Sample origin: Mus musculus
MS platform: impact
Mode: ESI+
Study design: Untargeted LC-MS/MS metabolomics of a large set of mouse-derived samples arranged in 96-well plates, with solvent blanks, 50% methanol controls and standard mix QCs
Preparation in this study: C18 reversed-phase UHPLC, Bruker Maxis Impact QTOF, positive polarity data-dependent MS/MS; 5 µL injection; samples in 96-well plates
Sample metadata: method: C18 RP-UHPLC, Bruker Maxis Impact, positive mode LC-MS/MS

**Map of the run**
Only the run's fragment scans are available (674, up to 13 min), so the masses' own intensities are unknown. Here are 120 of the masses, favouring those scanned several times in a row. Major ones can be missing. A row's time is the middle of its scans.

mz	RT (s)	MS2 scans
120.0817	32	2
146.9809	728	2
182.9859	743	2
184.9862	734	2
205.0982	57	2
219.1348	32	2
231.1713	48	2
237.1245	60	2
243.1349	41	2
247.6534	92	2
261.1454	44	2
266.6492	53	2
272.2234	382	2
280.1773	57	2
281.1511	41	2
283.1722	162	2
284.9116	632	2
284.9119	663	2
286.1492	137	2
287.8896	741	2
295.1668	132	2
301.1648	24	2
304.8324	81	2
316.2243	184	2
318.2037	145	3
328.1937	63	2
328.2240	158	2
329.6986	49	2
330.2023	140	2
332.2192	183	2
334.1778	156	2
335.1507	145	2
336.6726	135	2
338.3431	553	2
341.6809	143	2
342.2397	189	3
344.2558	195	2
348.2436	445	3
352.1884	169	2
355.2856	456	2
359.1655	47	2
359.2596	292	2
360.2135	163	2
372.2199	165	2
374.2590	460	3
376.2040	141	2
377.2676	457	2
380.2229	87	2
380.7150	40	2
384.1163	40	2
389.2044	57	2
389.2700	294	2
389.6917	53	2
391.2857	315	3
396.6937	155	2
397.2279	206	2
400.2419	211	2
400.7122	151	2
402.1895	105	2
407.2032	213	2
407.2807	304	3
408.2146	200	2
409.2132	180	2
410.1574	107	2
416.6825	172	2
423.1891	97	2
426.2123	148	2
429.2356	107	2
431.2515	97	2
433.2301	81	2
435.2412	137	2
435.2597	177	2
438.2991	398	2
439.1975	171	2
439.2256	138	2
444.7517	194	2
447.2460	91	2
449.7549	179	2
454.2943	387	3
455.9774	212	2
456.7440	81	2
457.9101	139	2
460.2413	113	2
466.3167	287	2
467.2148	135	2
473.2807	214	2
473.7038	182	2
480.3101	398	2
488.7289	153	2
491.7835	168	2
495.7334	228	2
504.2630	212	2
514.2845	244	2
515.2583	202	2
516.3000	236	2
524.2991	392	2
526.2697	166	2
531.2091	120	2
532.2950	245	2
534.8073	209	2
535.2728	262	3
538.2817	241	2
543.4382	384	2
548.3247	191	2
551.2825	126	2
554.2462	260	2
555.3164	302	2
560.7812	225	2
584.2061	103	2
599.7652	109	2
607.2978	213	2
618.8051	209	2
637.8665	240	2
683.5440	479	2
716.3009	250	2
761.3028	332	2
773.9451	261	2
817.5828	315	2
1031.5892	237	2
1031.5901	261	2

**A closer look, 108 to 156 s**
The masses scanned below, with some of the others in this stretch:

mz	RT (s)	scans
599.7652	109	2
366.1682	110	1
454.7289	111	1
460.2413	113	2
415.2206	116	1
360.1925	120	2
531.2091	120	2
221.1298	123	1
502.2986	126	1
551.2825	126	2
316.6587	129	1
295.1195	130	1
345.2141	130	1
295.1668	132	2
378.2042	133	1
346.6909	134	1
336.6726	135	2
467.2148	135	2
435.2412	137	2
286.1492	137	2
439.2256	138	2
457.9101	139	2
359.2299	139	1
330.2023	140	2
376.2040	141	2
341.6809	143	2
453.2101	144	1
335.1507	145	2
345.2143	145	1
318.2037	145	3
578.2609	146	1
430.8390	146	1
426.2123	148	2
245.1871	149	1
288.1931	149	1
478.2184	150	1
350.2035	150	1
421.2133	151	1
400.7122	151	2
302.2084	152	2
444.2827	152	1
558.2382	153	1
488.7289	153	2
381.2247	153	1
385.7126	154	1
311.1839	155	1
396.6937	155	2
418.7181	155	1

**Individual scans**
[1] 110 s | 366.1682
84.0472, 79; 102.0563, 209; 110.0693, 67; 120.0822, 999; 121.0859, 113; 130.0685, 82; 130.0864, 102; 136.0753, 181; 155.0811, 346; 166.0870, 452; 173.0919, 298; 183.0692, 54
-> [M+H]+ of C17H23N3O6; a weak lead is Glu-Ala-Phe, CC(NC(=O)C(N)CCC(=O)O)C(=O)NC(Cc1ccccc1)C(=O)O or something close to it.
Structure candidates for C17H23N3O6 [M+H]+, most likely first: Glu-Ala-Phe, CC(NC(=O)C(N)CCC(=O)O)C(=O)NC(Cc1ccccc1)C(=O)O 0.19 | Ala-Glu-Phe, CC(N)C(=O)NC(CCC(=O)O)C(=O)NC(Cc1ccccc1)C(=O)O 0.09 | not listed 0.72
Peak assignments: 102.0563 = C4H8NO2+ | 130.0864 = C6H12NO2+ | 166.0870 = C9H12NO2+

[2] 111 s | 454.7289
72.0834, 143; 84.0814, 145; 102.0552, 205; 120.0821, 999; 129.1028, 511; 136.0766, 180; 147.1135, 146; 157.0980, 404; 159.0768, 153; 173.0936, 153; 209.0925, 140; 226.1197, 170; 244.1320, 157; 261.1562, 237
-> By mass alone: 159.0768 C6H11N2O3+, 147.1135 C6H15N2O2+, 102.0552 C4H8NO2+, 84.0814 C5H10N+.

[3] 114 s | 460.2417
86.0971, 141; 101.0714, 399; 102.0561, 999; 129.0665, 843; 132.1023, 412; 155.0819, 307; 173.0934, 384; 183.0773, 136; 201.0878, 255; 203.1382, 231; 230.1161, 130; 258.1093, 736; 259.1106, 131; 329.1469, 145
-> Ion C19H34N5O8+, likely [M+H]+ of C19H33N5O8; structure open. Likely class: Carboxylic acids and derivatives.
Peak assignments: 86.0971 = C5H12N+ | 101.0714 = C4H9N2O+ | 102.0561 = C4H8NO2+ | 129.0665 = C5H9N2O2+ | 132.1023 = C6H14NO2+ | 155.0819 = C7H11N2O2+ | 173.0934 = C7H13N2O3+ | 183.0773 = C8H11N2O3+ | 201.0878 = C8H13N2O4+ | 258.1093 = C10H16N3O5+ | 329.1469 = C13H21N4O6+

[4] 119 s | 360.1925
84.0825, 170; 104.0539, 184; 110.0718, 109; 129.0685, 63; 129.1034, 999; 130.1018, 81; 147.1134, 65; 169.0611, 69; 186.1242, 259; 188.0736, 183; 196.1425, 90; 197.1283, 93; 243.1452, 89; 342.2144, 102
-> By mass alone: 169.0611 C7H9N2O3+, 147.1134 C6H15N2O2+.

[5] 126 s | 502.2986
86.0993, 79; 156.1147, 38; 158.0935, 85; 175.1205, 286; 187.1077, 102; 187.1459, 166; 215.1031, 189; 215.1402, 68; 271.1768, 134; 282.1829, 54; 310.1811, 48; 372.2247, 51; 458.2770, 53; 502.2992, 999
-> Ion C21H40N7O7+, likely [M+H]+ of C21H39N7O7; structure open.
Peak assignments: 156.1147 = C7H14N3O+ | 158.0935 = C6H12N3O2+ | 175.1205 = C6H15N4O2+ | 187.1459 = C9H19N2O2+ | 215.1031 = C9H15N2O4+ | 215.1402 = C10H19N2O3+ | 271.1768 = C12H23N4O3+ | 282.1829 = C14H24N3O3+ | 372.2247 = C16H30N5O5+ | 502.2992 = precursor

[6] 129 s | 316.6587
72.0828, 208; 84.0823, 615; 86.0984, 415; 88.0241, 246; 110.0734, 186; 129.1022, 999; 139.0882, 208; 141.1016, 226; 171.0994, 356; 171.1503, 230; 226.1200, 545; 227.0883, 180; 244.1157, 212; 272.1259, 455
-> Unassigned.

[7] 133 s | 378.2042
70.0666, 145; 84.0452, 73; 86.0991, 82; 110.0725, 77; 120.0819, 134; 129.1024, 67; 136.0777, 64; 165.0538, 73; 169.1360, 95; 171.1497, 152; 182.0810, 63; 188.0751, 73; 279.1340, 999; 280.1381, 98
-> [M+H]+ of C19H27N3O5; a weak lead is Val-Pro-Tyr, CC(C)C(N)C(=O)N1CCCC1C(=O)NC(Cc1ccc(O)cc1)C(=O)O or something close to it. Likely class: Carboxylic acids and derivatives.
Peak assignments: 84.0452 = C4H6NO+ | 110.0725 = C5H8N3+ | 171.1497 = C9H19N2O+ | 279.1340 = C14H19N2O4+ loss of C5H9NO

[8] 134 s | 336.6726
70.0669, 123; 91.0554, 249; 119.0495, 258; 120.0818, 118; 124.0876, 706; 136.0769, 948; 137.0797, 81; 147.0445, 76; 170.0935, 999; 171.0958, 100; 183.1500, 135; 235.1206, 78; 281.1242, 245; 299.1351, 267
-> By mass alone: 91.0554 C7H7+. Often a marker: 91.0554 (benzyl or tropylium); isomers are possible.

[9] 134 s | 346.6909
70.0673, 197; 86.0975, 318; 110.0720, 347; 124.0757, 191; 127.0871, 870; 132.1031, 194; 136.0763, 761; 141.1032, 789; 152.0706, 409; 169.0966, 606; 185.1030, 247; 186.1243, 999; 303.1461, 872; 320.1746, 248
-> By mass alone: 141.1032 C7H13N2O+, 132.1031 C6H14NO2+, 86.0975 C5H12N+. Often a marker: 86.0975 (leucine or isoleucine immonium); isomers are possible.

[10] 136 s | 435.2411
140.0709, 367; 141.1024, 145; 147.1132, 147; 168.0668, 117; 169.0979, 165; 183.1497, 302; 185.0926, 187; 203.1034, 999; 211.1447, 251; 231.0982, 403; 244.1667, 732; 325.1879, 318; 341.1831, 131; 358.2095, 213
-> Probably not a sample metabolite as such: magnesium adduct ion, MgC15H38N3O8Na+.

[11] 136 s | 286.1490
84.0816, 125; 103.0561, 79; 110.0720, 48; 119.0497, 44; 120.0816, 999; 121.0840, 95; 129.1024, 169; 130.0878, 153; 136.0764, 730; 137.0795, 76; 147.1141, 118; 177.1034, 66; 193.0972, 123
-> By mass alone: 130.0878 C6H12NO2+, 84.0816 C5H10N+. Tentative formulas, best first: C14H24NO3S+, score 0.17; C10H24NO8+, score 0.14.

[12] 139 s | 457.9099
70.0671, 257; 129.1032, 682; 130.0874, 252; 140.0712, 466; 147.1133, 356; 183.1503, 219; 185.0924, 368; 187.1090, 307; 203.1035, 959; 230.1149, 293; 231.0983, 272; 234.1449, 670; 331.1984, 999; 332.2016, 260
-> By mass alone: 147.1133 C6H15N2O2+, 130.0874 C6H12NO2+.

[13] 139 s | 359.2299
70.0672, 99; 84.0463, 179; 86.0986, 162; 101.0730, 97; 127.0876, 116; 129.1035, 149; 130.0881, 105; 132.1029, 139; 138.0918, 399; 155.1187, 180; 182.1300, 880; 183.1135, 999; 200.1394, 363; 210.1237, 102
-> [M+H]+ of C16H30N4O5; a weak lead is Gln-Val-Leu, CC(C)CC(NC(=O)C(NC(=O)C(N)CCC(N)=O)C(C)C)C(=O)O or something close to it.
Structure candidates for C16H30N4O5 [M+H]+, most likely first: Gln-Val-Leu, CC(C)CC(NC(=O)C(NC(=O)C(N)CCC(N)=O)C(C)C)C(=O)O 0.37 | Gln-Val-Ile, CCC(C)C(NC(=O)C(NC(=O)C(N)CCC(N)=O)C(C)C)C(=O)O 0.11 | not listed 0.52
Peak assignments: 127.0876 = C6H11N2O+ | 132.1029 = C6H14NO2+ | 138.0918 = C8H12NO+ | 155.1187 = C8H15N2O+ | 182.1300 = C9H16N3O+ | 183.1135 = C9H15N2O2+ | 200.1394 = C9H18N3O2+ | 210.1237 = C10H16N3O2+

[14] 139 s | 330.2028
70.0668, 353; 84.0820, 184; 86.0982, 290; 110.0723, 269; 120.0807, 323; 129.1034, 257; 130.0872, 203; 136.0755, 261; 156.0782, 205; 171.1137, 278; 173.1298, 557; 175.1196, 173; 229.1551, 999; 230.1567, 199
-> Ion formula probably C15H28N3O5+.
Peak assignments: 84.0820 = C5H10N+ | 110.0723 = C5H8N3+ | 130.0872 = C6H12NO2+ | 156.0782 = C6H10N3O2+ | 171.1137 = C8H15N2O2+ | 173.1298 = C8H17N2O2+ | 229.1551 = C11H21N2O3+

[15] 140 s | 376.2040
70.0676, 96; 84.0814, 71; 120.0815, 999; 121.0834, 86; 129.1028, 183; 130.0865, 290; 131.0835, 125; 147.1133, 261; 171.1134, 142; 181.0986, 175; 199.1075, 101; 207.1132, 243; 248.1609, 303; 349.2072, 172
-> By mass alone: 147.1133 C6H15N2O2+, 84.0814 C5H10N+.

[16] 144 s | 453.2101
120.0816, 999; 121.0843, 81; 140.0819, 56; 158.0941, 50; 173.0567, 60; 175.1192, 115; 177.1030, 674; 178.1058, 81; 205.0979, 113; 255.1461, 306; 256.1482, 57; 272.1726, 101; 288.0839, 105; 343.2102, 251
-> By mass alone: 173.0567 C6H9N2O4+, 140.0819 C6H10N3O+.

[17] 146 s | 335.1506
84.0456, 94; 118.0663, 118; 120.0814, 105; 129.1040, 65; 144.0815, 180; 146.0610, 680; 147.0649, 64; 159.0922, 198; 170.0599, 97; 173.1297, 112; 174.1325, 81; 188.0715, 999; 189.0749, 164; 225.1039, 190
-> By mass alone: 159.0922 C10H11N2+, 144.0815 C10H10N+, 118.0663 C8H8N+, 84.0456 C4H6NO+. Often a marker: 159.0922 (tryptophan immonium); isomers are possible.

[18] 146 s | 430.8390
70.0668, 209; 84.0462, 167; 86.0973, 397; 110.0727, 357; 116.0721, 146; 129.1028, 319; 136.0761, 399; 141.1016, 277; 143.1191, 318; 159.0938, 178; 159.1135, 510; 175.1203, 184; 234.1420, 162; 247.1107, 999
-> By mass alone: 143.1191 C7H15N2O+, 116.0721 C5H10NO2+, 86.0973 C5H12N+. Often a marker: 86.0973 (leucine or isoleucine immonium); isomers are possible.

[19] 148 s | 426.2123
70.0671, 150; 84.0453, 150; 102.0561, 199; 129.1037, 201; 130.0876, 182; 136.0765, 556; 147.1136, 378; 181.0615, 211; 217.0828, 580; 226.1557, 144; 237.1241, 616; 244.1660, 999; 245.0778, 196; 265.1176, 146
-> By mass alone: 147.1136 C6H15N2O2+, 130.0876 C6H12NO2+, 102.0561 C4H8NO2+, 84.0453 C4H6NO+. Often a marker: 84.0453 (glutamate or glutamine fragment); isomers are possible.

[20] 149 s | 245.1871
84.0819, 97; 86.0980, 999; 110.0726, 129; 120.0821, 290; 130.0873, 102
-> The ion is C12H25N2O3+. This scan alone may not settle the call. Some main peaks are unassigned, so the spectrum may be mixed.

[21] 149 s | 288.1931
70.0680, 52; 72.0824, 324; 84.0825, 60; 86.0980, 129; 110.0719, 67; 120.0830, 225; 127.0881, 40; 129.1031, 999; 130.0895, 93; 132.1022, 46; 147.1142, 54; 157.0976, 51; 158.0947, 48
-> Ion C13H26N3O4+, likely [M+H]+ of C13H25N3O4; structure open.
Structure candidates for C13H25N3O4 [M+H]+, most likely first: Gly-Val-Ile, CCC(C)C(NC(=O)C(NC(=O)CN)C(C)C)C(=O)O 0.09 | Gly-Val-Leu, CC(C)CC(NC(=O)C(NC(=O)CN)C(C)C)C(=O)O 0.07 | not listed 0.84
Peak assignments: 110.0719 = C5H8N3+ | 127.0881 = C6H11N2O+ | 132.1022 = C6H14NO2+ | 147.1142 = C6H15N2O2+ | 157.0976 = C7H13N2O2+

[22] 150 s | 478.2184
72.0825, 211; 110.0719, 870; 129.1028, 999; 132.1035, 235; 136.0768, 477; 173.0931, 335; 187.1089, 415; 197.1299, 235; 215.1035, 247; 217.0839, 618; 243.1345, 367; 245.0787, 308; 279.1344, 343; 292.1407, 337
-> No confident match or formula.

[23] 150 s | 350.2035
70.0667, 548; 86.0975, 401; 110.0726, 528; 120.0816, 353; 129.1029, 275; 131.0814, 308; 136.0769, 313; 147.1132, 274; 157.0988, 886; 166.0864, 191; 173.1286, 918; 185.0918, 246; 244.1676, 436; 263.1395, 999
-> By mass alone: 147.1132 C6H15N2O2+, 131.0814 C5H11N2O2+, 86.0975 C5H12N+. Often a marker: 86.0975 (leucine or isoleucine immonium); isomers are possible.

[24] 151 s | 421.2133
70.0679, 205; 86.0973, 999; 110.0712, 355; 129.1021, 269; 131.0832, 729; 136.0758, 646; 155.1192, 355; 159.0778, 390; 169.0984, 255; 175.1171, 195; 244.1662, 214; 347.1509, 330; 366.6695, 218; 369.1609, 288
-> Ion C17H33N4O6S+, likely [M+H]+ of C17H32N4O6S; structure open. Likely class: Polypeptides.
Peak assignments: 86.0973 = C5H12N+ | 110.0712 = C5H8N3+ | 155.1192 = C8H15N2O+ | 159.0778 = C6H11N2O3+ | 169.0984 = C8H13N2O2+ | 244.1662 = C11H22N3O3+ | 347.1509 = C14H25N3O5S+• | 369.1609 = C16H25N4O4S+

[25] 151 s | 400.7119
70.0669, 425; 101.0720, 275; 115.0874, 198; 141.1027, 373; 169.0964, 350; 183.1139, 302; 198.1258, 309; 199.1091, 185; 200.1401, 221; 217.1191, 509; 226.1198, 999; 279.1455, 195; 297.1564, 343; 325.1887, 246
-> By mass alone: 115.0874 C5H11N2O+, 101.0720 C4H9N2O+.

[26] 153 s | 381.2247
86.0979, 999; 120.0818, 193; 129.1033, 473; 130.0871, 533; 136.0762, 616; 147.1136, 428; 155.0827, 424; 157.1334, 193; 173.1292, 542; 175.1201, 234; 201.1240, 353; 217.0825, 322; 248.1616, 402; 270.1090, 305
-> By mass alone: 147.1136 C6H15N2O2+, 130.0871 C6H12NO2+.

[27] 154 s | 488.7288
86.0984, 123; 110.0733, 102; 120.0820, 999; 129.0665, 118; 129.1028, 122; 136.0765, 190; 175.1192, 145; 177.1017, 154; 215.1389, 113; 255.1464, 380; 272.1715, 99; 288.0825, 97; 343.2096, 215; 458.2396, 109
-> By mass alone: 129.0665 C5H9N2O2+.

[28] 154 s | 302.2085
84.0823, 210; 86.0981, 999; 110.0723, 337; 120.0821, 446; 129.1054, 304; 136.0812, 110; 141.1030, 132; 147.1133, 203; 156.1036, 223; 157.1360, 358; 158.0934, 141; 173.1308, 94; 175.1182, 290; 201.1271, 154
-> The ion is C14H28N3O4+. This scan alone may not settle the call. Some main peaks are unassigned, so the spectrum may be mixed.

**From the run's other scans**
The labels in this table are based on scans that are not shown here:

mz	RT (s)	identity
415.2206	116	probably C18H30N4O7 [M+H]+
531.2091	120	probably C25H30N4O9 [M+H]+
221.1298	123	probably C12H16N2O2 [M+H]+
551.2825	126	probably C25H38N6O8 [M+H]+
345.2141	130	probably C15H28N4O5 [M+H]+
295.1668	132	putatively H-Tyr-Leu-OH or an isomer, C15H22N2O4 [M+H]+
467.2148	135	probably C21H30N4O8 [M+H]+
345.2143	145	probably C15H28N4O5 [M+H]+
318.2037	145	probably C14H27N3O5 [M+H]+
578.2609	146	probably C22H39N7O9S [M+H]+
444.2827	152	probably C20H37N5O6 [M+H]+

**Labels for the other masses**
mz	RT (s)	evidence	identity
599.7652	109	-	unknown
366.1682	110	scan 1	tentatively Glu-Ala-Phe or an isomer, C17H23N3O6 [M+H]+
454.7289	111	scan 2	unknown
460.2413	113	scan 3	probably C19H33N5O8 [M+H]+
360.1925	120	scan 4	unknown
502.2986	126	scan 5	probably C21H39N7O7 [M+H]+
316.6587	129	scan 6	unknown
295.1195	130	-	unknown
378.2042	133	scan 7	tentatively Val-Pro-Tyr or an isomer, C19H27N3O5 [M+H]+
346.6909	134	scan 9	unknown
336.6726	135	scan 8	unknown
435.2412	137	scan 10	probably a magnesium adduct ion
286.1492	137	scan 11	unknown
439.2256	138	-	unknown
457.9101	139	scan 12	unknown
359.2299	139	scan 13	tentatively Gln-Val-Leu or an isomer, C16H30N4O5 [M+H]+
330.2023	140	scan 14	tentatively C15H28N3O5+
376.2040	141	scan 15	unknown
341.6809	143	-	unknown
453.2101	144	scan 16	unknown
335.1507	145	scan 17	unknown
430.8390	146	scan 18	unknown
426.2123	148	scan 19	unknown
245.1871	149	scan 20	probably C12H25N2O3+ (the spectrum may be mixed)
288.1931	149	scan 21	probably C13H25N3O4 [M+H]+
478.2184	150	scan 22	unknown
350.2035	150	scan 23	unknown
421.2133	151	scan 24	probably C17H32N4O6S [M+H]+
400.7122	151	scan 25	unknown
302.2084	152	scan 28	probably C14H28N3O4+ (the spectrum may be mixed)
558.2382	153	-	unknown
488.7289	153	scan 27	unknown
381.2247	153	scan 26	unknown
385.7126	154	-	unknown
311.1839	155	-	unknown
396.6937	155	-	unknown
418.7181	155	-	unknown